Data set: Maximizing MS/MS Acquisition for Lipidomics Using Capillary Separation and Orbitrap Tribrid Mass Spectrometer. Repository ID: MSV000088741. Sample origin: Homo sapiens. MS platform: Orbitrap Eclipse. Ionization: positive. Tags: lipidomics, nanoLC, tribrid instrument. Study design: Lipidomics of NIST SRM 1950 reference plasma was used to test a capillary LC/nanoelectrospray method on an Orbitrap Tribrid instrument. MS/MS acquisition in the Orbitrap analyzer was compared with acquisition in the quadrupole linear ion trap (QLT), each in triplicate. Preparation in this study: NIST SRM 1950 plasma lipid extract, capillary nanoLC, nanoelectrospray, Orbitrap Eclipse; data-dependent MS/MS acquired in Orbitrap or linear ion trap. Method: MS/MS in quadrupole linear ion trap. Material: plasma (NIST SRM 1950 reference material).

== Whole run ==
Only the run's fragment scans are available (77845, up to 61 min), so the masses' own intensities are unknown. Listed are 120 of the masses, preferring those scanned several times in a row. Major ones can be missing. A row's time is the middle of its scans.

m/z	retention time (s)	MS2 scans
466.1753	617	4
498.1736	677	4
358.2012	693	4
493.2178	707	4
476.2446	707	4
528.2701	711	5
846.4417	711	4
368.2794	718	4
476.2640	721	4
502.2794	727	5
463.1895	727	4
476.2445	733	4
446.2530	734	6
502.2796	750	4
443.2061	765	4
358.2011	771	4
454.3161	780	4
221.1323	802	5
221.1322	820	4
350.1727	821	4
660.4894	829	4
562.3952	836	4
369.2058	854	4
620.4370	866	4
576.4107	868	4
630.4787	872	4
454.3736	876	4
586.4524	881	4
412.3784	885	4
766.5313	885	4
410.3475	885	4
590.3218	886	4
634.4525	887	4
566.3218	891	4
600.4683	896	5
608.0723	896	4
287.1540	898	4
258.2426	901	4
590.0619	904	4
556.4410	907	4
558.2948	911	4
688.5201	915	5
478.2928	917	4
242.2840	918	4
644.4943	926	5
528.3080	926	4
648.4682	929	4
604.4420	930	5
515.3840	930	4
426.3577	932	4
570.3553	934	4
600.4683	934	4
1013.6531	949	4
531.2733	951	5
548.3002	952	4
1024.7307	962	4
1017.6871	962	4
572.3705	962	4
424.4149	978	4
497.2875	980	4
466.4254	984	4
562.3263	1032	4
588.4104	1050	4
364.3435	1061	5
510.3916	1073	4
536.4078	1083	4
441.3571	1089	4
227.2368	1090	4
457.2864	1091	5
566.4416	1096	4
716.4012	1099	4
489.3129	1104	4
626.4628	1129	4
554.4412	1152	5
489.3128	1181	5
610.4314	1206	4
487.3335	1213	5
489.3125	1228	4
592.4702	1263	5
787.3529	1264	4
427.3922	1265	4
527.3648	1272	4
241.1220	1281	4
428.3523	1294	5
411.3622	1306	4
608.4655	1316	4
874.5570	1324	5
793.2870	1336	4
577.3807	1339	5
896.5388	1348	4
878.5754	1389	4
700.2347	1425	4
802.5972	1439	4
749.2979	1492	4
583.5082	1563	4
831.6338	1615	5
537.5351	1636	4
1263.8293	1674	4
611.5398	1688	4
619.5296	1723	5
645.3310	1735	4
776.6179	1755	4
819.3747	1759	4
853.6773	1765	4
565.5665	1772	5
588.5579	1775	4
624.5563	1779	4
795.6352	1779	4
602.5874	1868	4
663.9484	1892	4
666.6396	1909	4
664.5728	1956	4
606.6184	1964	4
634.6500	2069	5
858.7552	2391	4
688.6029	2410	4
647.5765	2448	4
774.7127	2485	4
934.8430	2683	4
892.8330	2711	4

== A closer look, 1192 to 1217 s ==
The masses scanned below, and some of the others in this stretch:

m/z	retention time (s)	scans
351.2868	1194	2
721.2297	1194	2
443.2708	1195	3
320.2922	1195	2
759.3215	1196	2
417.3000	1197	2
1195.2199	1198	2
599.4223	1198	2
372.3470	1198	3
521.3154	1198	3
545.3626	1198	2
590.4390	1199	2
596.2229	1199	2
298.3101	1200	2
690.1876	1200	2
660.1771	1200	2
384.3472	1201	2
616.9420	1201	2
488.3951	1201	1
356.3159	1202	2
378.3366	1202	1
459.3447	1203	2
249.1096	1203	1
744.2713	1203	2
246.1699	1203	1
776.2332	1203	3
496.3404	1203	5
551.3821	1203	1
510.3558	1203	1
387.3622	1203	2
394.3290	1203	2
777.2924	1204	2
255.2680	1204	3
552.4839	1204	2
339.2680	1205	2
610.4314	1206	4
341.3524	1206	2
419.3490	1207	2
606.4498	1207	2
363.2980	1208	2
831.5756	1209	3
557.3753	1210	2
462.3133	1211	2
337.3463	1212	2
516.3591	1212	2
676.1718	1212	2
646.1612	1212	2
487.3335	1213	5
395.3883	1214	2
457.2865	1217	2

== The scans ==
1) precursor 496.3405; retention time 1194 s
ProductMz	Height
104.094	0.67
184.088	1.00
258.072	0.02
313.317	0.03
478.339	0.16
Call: Tentative composition C24H51NO7P+. Estimated probability 0.89. Likely class: Glycerophospholipids. A better scan would help confirm this.

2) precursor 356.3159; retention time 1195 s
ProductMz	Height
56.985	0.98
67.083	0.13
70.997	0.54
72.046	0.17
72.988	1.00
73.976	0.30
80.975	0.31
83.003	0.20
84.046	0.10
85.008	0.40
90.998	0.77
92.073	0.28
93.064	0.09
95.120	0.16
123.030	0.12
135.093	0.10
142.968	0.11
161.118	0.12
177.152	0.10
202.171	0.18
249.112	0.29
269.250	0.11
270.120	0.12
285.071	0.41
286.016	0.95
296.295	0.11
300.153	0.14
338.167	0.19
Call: Tentative composition C21H42NO3+. Much of the strong signal is not assigned to this ion.

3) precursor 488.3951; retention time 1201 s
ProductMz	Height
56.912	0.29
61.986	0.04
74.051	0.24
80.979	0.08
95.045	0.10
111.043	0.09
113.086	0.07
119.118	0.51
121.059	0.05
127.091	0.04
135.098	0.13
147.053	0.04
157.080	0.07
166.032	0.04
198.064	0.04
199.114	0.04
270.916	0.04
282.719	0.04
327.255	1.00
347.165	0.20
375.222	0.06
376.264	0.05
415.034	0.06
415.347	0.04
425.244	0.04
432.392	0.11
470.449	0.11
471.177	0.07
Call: Tentative composition C27H54NO6+.

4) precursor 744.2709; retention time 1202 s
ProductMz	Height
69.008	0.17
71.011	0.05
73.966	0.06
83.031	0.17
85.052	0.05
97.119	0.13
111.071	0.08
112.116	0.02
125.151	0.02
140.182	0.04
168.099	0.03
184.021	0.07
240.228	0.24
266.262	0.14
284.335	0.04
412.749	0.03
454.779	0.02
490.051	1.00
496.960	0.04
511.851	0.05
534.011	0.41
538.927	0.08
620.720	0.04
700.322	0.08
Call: Tentative composition C33H46NO18+. A better scan would help confirm this.

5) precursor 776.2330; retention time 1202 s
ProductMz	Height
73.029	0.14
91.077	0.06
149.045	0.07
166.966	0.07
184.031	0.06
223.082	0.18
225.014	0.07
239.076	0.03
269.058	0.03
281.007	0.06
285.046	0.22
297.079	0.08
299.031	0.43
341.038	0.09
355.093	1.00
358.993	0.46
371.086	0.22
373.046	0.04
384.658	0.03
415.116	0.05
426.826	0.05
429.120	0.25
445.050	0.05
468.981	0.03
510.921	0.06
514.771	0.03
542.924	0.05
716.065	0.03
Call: Likely siloxane background ion. A better scan would help confirm this. Estimated probability 0.93.

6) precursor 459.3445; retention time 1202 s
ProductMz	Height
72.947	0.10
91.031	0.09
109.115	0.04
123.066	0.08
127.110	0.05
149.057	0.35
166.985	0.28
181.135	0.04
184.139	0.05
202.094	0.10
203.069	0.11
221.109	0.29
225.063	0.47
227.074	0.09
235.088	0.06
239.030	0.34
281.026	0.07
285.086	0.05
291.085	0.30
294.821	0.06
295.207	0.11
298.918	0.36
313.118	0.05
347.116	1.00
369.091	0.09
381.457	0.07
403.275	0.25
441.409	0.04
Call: Likely siloxane background ion. A better scan would help confirm this. Estimated probability 0.93.

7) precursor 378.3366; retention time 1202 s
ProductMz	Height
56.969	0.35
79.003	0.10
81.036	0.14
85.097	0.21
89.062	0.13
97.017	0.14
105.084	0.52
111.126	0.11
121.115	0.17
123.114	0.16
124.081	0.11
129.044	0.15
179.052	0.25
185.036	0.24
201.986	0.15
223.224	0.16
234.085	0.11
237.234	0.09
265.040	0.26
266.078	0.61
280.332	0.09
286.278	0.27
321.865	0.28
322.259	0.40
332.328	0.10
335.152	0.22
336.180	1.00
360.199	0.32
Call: Tentative composition C24H44NO2+.

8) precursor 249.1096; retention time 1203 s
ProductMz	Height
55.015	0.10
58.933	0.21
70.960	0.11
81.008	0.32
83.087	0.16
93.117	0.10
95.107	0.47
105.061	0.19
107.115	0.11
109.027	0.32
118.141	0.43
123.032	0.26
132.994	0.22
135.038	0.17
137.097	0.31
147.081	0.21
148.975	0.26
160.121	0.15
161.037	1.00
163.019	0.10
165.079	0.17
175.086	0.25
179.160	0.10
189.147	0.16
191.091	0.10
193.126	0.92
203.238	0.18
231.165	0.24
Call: Ion formula C12H18NaO4+; adduct and structure open. Another ion of the same compound would help confirm this. Much of the strong signal is not assigned to this ion.

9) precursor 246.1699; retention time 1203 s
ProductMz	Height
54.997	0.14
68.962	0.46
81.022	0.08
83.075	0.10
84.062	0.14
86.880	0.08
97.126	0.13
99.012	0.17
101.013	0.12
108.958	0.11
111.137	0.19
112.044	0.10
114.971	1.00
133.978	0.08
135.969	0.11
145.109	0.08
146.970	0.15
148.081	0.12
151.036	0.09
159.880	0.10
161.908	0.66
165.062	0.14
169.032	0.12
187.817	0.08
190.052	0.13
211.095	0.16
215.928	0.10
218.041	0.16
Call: Tentative composition C12H24NO4+. Much of the strong signal is not assigned to this ion.

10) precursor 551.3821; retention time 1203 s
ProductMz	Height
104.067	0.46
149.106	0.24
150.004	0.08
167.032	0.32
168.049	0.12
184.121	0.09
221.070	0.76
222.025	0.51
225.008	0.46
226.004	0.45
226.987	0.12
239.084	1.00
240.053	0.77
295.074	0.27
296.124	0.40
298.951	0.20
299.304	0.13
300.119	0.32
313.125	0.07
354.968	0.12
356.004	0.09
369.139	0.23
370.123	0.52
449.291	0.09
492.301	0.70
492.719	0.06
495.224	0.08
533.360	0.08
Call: Tentative composition C27H56N2O7P+. Another ion of the same compound would help confirm this.

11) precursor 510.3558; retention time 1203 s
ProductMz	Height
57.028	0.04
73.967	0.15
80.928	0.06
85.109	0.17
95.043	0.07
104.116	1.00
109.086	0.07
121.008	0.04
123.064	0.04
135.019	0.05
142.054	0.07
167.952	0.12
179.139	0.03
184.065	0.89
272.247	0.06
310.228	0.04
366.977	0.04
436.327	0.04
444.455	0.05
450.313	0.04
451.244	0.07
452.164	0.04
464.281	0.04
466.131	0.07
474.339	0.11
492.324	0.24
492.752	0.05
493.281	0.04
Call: Tentative composition C25H53NO7P+.

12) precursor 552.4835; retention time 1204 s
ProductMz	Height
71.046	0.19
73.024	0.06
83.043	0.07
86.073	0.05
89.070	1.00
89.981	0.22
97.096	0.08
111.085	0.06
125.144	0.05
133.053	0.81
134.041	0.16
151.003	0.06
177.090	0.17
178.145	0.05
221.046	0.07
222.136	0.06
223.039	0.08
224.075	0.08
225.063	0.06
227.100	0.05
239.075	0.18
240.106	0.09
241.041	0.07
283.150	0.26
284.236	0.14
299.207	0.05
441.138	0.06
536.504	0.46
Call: Ion formula C30H66NO7+; adduct and structure open. A better scan would help confirm this.

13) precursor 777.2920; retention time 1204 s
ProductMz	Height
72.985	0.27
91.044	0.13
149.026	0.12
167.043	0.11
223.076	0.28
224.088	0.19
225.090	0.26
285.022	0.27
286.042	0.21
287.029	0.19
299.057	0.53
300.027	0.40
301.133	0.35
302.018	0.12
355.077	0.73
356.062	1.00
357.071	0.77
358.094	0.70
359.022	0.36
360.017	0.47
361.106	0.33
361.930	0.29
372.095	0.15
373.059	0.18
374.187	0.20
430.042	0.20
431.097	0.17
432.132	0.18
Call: Likely siloxane background ion. A better scan would help confirm this. Estimated probability 0.93.

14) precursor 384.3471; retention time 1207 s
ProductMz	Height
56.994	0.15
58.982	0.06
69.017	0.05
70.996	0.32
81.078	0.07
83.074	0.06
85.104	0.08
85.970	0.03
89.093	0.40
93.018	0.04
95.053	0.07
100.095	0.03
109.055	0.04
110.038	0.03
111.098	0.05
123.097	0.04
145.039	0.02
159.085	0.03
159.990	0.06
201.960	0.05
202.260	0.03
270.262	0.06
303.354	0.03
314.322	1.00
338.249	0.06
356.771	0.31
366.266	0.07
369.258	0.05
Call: Tentative composition C23H46NO3+. Much of the strong signal is not assigned to this ion.

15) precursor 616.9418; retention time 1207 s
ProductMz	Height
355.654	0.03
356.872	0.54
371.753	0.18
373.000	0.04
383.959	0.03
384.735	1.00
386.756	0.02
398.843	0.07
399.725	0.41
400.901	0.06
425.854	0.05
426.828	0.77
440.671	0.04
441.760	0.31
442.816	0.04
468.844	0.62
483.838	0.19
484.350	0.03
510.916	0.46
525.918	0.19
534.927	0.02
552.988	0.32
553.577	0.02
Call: Likely inorganic or metal-containing ion. Estimated probability 0.65.

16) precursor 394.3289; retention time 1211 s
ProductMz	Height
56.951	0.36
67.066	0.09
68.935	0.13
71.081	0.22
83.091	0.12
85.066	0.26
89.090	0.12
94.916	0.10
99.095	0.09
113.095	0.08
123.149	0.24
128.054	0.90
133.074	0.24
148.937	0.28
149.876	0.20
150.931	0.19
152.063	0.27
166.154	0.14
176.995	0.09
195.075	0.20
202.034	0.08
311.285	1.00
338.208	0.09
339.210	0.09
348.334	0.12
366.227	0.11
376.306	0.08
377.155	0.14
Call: Tentative composition C22H45NNaO3+. Another ion of the same compound would help confirm this.

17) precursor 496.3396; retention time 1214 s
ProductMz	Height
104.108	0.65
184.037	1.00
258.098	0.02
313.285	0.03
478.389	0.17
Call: Ion formula C24H51NO7P+; adduct and structure open. Estimated probability 0.96. Likely class: Glycerophospholipids.
Peaks:
  m/z 184.037 C4H11NO5P+

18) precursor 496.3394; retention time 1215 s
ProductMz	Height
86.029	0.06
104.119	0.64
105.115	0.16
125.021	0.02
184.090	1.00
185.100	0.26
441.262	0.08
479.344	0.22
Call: Ion formula C24H51NO7P+; adduct and structure open. A better scan would help confirm this. Much of the strong signal is not assigned to this ion.

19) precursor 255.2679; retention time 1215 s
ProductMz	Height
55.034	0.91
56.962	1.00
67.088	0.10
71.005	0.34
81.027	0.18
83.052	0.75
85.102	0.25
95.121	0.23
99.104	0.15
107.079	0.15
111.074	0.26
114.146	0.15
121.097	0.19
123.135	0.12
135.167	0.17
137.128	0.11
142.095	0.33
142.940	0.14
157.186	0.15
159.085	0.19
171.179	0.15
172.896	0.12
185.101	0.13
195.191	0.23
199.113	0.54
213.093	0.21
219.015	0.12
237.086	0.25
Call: Ion formula C17H35O+; adduct and structure open. A better scan would help confirm this. Much of the strong signal is not assigned to this ion.

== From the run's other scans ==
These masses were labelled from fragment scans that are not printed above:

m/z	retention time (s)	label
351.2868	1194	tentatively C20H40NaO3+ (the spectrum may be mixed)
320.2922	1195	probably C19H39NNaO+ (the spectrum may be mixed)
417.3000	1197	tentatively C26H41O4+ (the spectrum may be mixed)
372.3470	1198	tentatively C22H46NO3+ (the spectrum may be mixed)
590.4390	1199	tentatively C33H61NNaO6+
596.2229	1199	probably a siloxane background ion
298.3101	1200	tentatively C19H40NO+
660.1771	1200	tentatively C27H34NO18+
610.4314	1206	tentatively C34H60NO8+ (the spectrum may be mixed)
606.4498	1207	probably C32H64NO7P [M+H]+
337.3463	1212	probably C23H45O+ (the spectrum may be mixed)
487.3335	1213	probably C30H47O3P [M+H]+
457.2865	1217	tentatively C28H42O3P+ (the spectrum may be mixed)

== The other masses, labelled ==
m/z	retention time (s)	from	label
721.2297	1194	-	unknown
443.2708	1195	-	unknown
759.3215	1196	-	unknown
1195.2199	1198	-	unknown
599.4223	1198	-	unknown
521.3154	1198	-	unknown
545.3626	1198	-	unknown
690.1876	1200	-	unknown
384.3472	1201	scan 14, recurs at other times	tentatively C23H46NO3+ (the spectrum may be mixed) (perhaps background, or a peak's tail)
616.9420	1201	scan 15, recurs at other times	probably an inorganic or metal-containing ion (perhaps background, or a peak's tail)
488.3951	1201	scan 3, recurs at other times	tentatively C27H54NO6+ (perhaps background, or a peak's tail)
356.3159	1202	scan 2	tentatively C21H42NO3+ (the spectrum may be mixed)
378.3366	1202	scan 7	tentatively C24H44NO2+
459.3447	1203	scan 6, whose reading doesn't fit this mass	unknown
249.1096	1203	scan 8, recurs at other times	probably C12H18NaO4+ (the spectrum may be mixed) (perhaps background, or a peak's tail)
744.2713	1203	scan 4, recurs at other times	tentatively C33H46NO18+ (perhaps background, or a peak's tail)
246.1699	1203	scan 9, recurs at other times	tentatively C12H24NO4+ (the spectrum may be mixed) (perhaps background, or a peak's tail)
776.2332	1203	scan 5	probably a siloxane background ion
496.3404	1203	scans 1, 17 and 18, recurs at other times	tentatively C24H51NO7P+ (perhaps background, or a peak's tail)
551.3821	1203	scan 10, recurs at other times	tentatively C27H56N2O7P+ (perhaps background, or a peak's tail)
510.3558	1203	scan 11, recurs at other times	tentatively C25H53NO7P+ (perhaps background, or a peak's tail)
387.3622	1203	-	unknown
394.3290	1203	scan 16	tentatively C22H45NNaO3+
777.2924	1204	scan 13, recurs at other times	probably a siloxane background ion (perhaps background, or a peak's tail)
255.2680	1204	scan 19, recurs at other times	probably C17H35O+ (the spectrum may be mixed) (perhaps background, or a peak's tail)
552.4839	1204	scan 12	probably C30H66NO7+
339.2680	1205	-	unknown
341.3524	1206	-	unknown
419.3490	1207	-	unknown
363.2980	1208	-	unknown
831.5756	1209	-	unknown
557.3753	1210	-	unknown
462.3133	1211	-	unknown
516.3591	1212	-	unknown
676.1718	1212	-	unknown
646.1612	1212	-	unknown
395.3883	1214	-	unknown